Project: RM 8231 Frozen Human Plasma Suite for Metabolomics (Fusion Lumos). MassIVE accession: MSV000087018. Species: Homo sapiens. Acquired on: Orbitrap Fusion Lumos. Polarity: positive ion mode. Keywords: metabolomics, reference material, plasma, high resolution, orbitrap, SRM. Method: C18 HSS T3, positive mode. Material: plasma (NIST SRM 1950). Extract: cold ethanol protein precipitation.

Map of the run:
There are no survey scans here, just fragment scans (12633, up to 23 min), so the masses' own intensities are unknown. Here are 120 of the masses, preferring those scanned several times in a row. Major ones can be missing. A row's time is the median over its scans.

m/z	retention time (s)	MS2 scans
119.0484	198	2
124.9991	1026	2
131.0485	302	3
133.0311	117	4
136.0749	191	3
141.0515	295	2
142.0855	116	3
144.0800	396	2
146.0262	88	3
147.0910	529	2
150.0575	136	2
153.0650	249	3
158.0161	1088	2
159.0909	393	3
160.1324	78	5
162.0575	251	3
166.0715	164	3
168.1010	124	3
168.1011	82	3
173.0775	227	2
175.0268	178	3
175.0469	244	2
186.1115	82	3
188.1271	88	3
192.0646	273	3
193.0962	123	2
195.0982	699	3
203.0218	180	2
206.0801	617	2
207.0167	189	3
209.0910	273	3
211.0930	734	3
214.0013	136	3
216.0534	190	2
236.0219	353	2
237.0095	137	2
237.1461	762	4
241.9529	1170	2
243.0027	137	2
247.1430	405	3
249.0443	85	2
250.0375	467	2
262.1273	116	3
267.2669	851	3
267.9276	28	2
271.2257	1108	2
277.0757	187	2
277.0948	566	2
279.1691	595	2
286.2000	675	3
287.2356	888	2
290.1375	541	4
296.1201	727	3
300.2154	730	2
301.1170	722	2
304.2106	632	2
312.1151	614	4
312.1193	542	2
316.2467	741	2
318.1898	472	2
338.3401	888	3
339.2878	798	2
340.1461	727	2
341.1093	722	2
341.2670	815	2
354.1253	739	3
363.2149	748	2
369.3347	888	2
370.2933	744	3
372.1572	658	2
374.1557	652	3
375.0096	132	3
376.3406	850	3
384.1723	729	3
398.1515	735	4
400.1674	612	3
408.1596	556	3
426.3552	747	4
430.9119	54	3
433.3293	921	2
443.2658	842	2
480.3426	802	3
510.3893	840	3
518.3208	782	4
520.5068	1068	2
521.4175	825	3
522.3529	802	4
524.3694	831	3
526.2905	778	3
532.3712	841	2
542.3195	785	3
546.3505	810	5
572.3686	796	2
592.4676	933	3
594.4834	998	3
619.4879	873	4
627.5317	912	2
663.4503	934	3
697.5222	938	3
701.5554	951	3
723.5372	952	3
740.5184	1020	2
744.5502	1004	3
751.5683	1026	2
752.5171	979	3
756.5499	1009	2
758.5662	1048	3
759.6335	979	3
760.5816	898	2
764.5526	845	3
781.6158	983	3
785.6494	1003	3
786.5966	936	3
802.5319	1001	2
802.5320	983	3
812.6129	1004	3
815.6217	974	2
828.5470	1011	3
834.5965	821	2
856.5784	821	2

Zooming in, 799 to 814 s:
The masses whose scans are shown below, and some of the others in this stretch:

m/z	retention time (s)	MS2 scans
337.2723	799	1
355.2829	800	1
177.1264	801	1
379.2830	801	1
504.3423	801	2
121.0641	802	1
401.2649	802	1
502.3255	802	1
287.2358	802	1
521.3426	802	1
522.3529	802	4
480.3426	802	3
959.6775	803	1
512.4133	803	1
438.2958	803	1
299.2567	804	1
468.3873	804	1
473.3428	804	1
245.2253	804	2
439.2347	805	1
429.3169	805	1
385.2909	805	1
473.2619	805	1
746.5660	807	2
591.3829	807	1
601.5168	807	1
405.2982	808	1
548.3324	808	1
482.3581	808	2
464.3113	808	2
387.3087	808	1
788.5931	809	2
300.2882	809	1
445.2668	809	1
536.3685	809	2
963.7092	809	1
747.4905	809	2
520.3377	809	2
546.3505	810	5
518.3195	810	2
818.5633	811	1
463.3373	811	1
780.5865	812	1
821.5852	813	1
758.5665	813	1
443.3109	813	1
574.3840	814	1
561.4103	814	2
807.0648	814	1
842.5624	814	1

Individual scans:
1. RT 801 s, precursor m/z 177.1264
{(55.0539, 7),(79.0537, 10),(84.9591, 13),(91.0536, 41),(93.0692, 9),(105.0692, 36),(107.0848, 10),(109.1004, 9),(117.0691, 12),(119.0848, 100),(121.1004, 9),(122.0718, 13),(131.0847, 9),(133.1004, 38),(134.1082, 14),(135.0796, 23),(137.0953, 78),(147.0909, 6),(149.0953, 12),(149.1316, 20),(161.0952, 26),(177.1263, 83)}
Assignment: The ion is C12H17O+.
Peak formulas, by exact mass:
177.1263 = C12H17O+ precursor
161.0952 = C11H13O+ loss of CH4
149.1316 = C11H17+ loss of CO
149.0953 = C10H13O+ loss of C2H4
137.0953 = C9H13O+ loss of C3H4
135.0796 = C9H11O+ loss of C3H6
134.1082 = C10H14+•
133.1004 = C10H13+ loss of C2H4O
131.0847 = C10H11+ loss of C2H6O
122.0718 = C8H10O+•
121.1004 = C9H13+ loss of C3H4O
119.0848 = C9H11+ loss of C3H6O
117.0691 = C9H9+ loss of C3H8O
109.1004 = C8H13+ loss of C4H4O
107.0848 = C8H11+ loss of C4H6O
105.0692 = C8H9+ loss of C4H8O
93.0692 = C7H9+ loss of C5H8O
91.0536 = C7H7+ loss of C5H10O
79.0537 = C6H7+ loss of C6H10O
55.0539 = C4H7+

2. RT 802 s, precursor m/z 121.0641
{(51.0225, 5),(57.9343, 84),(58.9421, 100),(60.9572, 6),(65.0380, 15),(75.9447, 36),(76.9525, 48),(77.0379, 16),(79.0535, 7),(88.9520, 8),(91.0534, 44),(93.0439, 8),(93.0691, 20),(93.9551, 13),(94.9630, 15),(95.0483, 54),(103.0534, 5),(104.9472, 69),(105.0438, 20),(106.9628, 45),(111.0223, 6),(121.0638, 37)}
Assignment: Tentative composition C8H9O+. Some main peaks are unassigned, so the spectrum may be mixed.

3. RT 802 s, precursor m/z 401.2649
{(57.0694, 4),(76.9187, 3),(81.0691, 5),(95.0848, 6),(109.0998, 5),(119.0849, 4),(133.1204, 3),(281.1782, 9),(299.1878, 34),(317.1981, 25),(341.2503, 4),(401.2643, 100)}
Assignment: The ion is C23H38NaO4+. Another ion of the same compound would help confirm this.

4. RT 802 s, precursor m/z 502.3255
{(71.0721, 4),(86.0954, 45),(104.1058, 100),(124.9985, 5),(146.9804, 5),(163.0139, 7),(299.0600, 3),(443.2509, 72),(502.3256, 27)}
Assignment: C24H50NNaO6P+; most likely C24H50NO6P as [M+Na]+. No structure assigned. Class: Glycerophospholipids.
Peak formulas, by exact mass:
502.3256 = C24H50NNaO6P+ precursor
443.2509 = C21H41NaO6P+ loss of C3H9N
146.9804 = C2H5NaO4P+
104.1058 = C5H14NO+
86.0954 = C5H12N+

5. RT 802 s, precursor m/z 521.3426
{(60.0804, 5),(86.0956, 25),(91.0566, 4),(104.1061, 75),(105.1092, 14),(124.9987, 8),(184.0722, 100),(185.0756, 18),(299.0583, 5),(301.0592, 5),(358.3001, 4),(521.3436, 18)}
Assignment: Tentatively the lipid LPC 18:2 (C26H50NO7P, [M+H]+). The selected precursor is its M+1 isotope peak.

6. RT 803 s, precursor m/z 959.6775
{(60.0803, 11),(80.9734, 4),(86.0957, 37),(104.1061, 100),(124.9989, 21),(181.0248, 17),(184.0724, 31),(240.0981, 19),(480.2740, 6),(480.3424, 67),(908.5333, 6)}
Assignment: Tentative composition C48H101N2O12P2+.
Peak formulas, by exact mass:
480.2740 = C26H44NO3P2+
240.0981 = C8H19NO5P+
184.0724 = C5H15NO4P+
181.0248 = C5H10O5P+
124.9989 = C2H6O4P+
104.1061 = C5H14NO+
86.0957 = C5H12N+
60.0803 = C3H10N+

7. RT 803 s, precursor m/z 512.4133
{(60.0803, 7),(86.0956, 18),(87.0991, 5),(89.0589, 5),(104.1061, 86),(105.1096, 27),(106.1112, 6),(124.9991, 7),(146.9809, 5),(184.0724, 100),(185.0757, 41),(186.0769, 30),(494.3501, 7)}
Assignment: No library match. No confident formula. By mass alone: 104.1061 C5H14NO+, 89.0589 C4H9O2+, 86.0956 C5H12N+, 60.0803 C3H10N+.

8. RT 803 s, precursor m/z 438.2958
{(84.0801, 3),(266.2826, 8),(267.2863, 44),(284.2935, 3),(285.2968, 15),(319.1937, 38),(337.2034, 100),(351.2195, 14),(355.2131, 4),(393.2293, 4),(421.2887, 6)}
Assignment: The ion is C21H45NO6P+. This scan alone may not settle the call.

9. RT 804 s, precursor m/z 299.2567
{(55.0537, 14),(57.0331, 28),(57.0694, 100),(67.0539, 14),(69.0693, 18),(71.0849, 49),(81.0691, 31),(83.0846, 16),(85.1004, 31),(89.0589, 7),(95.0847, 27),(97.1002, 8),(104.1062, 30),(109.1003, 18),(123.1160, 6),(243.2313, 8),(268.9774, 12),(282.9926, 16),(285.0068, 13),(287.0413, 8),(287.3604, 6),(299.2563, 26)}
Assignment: Likely the lipid MG 15:0 (C18H36O4, [M+H-H2O]+).
Peak formulas, by exact mass:
299.2563 = C18H35O3+ precursor
123.1160 = C9H15+
109.1003 = C8H13+
97.1002 = C7H13+
95.0847 = C7H11+
85.1004 = C6H13+
83.0846 = C6H11+
81.0691 = C6H9+
71.0849 = C5H11+
69.0693 = C5H9+
67.0539 = C5H7+
57.0694 = C4H9+
57.0331 = C3H5O+
55.0537 = C4H7+

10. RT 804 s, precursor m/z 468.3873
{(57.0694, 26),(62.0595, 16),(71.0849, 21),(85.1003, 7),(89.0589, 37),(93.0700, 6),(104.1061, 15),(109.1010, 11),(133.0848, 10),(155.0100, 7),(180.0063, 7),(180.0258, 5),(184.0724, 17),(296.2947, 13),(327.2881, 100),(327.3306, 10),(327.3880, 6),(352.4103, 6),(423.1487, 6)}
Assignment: Tentative composition C24H54NO7+. The call may need more than this one scan.

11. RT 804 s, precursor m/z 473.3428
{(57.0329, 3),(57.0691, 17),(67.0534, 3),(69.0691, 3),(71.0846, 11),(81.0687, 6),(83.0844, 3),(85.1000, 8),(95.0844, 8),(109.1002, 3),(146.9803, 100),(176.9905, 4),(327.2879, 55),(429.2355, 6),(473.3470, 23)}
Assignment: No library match. No confident formula. By mass alone: 95.0844 C7H11+, 85.1000 C6H13+, 81.0687 C6H9+, 71.0846 C5H11+, 57.0691 C4H9+.

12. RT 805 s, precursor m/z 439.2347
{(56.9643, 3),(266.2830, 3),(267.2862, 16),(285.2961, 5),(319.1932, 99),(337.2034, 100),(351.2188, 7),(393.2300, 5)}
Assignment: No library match. Ranked ion formulas (unconfirmed): C20H41O6P2+, score 0.38; C21H35N4O4S+, score 0.09.

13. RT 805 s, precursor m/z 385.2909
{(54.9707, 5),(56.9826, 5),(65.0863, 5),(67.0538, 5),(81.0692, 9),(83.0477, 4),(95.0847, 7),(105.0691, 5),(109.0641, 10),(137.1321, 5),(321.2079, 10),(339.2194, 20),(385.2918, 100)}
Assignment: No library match. No confident formula. By mass alone: 109.0641 C7H9O+, 105.0691 C8H9+, 95.0847 C7H11+, 81.0692 C6H9+, 67.0538 C5H7+.

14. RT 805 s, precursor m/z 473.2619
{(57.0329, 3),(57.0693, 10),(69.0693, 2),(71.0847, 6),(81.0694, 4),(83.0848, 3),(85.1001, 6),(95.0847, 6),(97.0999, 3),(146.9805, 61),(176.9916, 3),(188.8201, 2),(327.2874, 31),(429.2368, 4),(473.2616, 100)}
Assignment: Tentative composition C22H43NaO7P+. Another ion of the same compound would help confirm this.
Peak formulas, by exact mass:
473.2616 = C22H43NaO7P+ precursor
327.2874 = C20H39O3+
176.9916 = C3H7NaO5P+
146.9805 = C2H5NaO4P+
97.0999 = C7H13+
95.0847 = C7H11+
85.1001 = C6H13+
83.0848 = C6H11+
81.0694 = C6H9+
71.0847 = C5H11+
57.0693 = C4H9+
57.0329 = C3H5O+

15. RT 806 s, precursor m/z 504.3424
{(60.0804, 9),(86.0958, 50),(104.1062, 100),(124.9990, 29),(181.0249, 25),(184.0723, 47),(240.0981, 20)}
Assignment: C26H51NO6P+; most likely C26H50NO6P as [M+H]+. No structure assigned. Class: Glycerophospholipids.
Peak formulas, by exact mass:
240.0981 = C8H19NO5P+
184.0723 = C5H15NO4P+
181.0249 = C5H10O5P+
124.9990 = C2H6O4P+
104.1062 = C5H14NO+
86.0958 = C5H12N+
60.0804 = C3H10N+

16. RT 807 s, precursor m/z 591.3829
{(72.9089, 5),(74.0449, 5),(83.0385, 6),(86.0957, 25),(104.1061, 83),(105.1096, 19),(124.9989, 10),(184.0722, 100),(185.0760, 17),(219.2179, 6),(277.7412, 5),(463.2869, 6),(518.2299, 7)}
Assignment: Tentatively the lipid PC 22:2 (C30H56NO8P, [M+H]+). The selected precursor is its M+1 isotope peak.

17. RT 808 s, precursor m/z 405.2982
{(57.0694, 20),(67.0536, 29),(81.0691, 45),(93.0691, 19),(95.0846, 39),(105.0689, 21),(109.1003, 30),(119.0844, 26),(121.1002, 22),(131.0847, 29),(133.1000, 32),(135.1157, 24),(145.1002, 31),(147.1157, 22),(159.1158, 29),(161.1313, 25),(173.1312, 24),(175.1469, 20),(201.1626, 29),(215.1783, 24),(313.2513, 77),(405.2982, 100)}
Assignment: The ion is C25H41O4+. Class: Glycerolipids.
Peak formulas, by exact mass:
405.2982 = C25H41O4+ precursor
313.2513 = C22H33O+ loss of C3H8O3
215.1783 = C16H23+
201.1626 = C15H21+
175.1469 = C13H19+
173.1312 = C13H17+
161.1313 = C12H17+
159.1158 = C12H15+
147.1157 = C11H15+
145.1002 = C11H13+
135.1157 = C10H15+
133.1000 = C10H13+
131.0847 = C10H11+
121.1002 = C9H13+
119.0844 = C9H11+
109.1003 = C8H13+
105.0689 = C8H9+
95.0846 = C7H11+
93.0691 = C7H9+
81.0691 = C6H9+
67.0536 = C5H7+
57.0694 = C4H9+

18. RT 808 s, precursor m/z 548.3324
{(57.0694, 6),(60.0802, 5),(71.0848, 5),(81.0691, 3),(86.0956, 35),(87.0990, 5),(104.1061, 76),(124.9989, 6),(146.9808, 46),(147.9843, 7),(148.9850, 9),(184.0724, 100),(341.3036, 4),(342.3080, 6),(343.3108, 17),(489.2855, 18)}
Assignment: C27H51NO8P+; most likely C27H50NO8P as [M+H]+. No structure assigned. Class: Glycerophospholipids.
Peak formulas, by exact mass:
184.0724 = C5H15NO4P+
124.9989 = C2H6O4P+
104.1061 = C5H14NO+
86.0956 = C5H12N+
71.0848 = C5H11+
60.0802 = C3H10N+
57.0694 = C4H9+

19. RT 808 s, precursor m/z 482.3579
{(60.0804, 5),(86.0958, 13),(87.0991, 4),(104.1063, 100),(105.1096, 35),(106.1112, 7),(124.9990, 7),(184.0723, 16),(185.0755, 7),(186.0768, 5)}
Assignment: Lipid LPC O-16:0 (C24H52NO6P, [M+H]+), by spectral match. Belongs to ether lysophosphatidylcholine.
Peak formulas, by exact mass:
184.0723 = C5H15NO4P+
124.9990 = C2H6O4P+
104.1063 = C5H14NO+
86.0958 = C5H12N+
60.0804 = C3H10N+

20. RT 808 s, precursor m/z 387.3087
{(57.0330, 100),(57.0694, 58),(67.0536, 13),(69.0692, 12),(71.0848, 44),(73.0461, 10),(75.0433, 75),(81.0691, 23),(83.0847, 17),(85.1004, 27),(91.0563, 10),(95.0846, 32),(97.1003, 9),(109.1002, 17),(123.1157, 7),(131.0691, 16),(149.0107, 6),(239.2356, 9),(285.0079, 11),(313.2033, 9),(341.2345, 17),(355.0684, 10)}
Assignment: C22H43O5+; most likely C22H42O5 as [M+H]+. No structure assigned.
Peak formulas, by exact mass:
239.2356 = C16H31O+
131.0691 = C6H11O3+
123.1157 = C9H15+
109.1002 = C8H13+
97.1003 = C7H13+
95.0846 = C7H11+
85.1004 = C6H13+
83.0847 = C6H11+
81.0691 = C6H9+
75.0433 = C3H7O2+
71.0848 = C5H11+
69.0692 = C5H9+
67.0536 = C5H7+
57.0694 = C4H9+
57.0330 = C3H5O+

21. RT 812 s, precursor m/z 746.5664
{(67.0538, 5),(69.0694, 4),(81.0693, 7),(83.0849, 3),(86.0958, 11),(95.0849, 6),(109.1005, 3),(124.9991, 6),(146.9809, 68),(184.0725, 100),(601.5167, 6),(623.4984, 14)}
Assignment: Likely the lipid PC 33:1 (C41H80NO8P, [M+H]+).
Peak formulas, by exact mass:
601.5167 = C39H69O4+
184.0725 = C5H15NO4P+
124.9991 = C2H6O4P+
95.0849 = C7H11+
86.0958 = C5H12N+
81.0693 = C6H9+
67.0538 = C5H7+

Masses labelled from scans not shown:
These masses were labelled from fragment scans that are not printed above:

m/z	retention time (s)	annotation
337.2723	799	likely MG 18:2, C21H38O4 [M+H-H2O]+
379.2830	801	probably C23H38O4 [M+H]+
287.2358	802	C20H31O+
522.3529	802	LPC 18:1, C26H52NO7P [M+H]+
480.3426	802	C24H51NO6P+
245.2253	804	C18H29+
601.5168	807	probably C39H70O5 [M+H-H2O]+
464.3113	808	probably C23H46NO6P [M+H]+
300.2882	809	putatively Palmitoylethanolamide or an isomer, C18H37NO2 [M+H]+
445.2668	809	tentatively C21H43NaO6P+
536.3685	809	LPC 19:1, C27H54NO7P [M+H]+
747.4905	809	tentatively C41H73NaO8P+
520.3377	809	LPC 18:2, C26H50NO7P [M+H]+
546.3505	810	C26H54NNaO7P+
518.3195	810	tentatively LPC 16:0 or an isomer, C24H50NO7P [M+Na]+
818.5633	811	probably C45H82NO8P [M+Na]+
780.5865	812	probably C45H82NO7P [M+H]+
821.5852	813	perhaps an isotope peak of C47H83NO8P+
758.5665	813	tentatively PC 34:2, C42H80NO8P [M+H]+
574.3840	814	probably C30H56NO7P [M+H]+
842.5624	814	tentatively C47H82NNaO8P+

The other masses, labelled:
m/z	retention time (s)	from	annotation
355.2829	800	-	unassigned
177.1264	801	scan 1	C12H17O+
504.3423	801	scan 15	probably C26H50NO6P [M+H]+
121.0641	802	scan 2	tentatively C8H9O+ (the spectrum may be mixed)
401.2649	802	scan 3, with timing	probably [M+Na]+ of the molecule that gives 379.2830 (C23H38O4)
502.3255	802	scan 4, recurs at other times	probably C24H50NO6P [M+Na]+ (perhaps background, or a peak's tail)
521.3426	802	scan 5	perhaps an isotope peak of C26H51NO7P+
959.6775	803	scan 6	tentatively C48H101N2O12P2+
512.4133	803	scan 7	unassigned
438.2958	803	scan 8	probably C21H45NO6P+
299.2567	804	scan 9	likely MG 15:0, C18H36O4 [M+H-H2O]+
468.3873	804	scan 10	tentatively C24H54NO7+
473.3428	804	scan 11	unassigned
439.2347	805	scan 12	unassigned
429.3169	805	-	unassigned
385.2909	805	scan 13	unassigned
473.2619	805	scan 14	tentatively C22H43NaO7P+
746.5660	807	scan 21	likely PC 33:1, C41H80NO8P [M+H]+
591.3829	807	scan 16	perhaps an isotope peak of C30H57NO8P+
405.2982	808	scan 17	C25H41O4+
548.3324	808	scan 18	probably C27H50NO8P [M+H]+
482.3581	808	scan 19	putatively LPC O-16:0, C24H52NO6P [M+H]+
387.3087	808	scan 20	probably C22H42O5 [M+H]+
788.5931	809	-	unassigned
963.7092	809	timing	probably [2M+H]+ of the molecule that gives 482.3581 (putatively LPC O-16:0)
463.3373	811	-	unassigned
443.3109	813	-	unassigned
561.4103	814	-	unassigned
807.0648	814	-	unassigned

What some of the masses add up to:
- At 801 s, 2 masses probably come from one molecule, C23H38O4: 379.2830 [M+H]+ and 401.2649 [M+Na]+.
- At 808 s, 2 masses probably come from one molecule, putatively LPC O-16:0 (C24H52NO6P): 482.3581 [M+H]+ and 963.7092 [2M+H]+.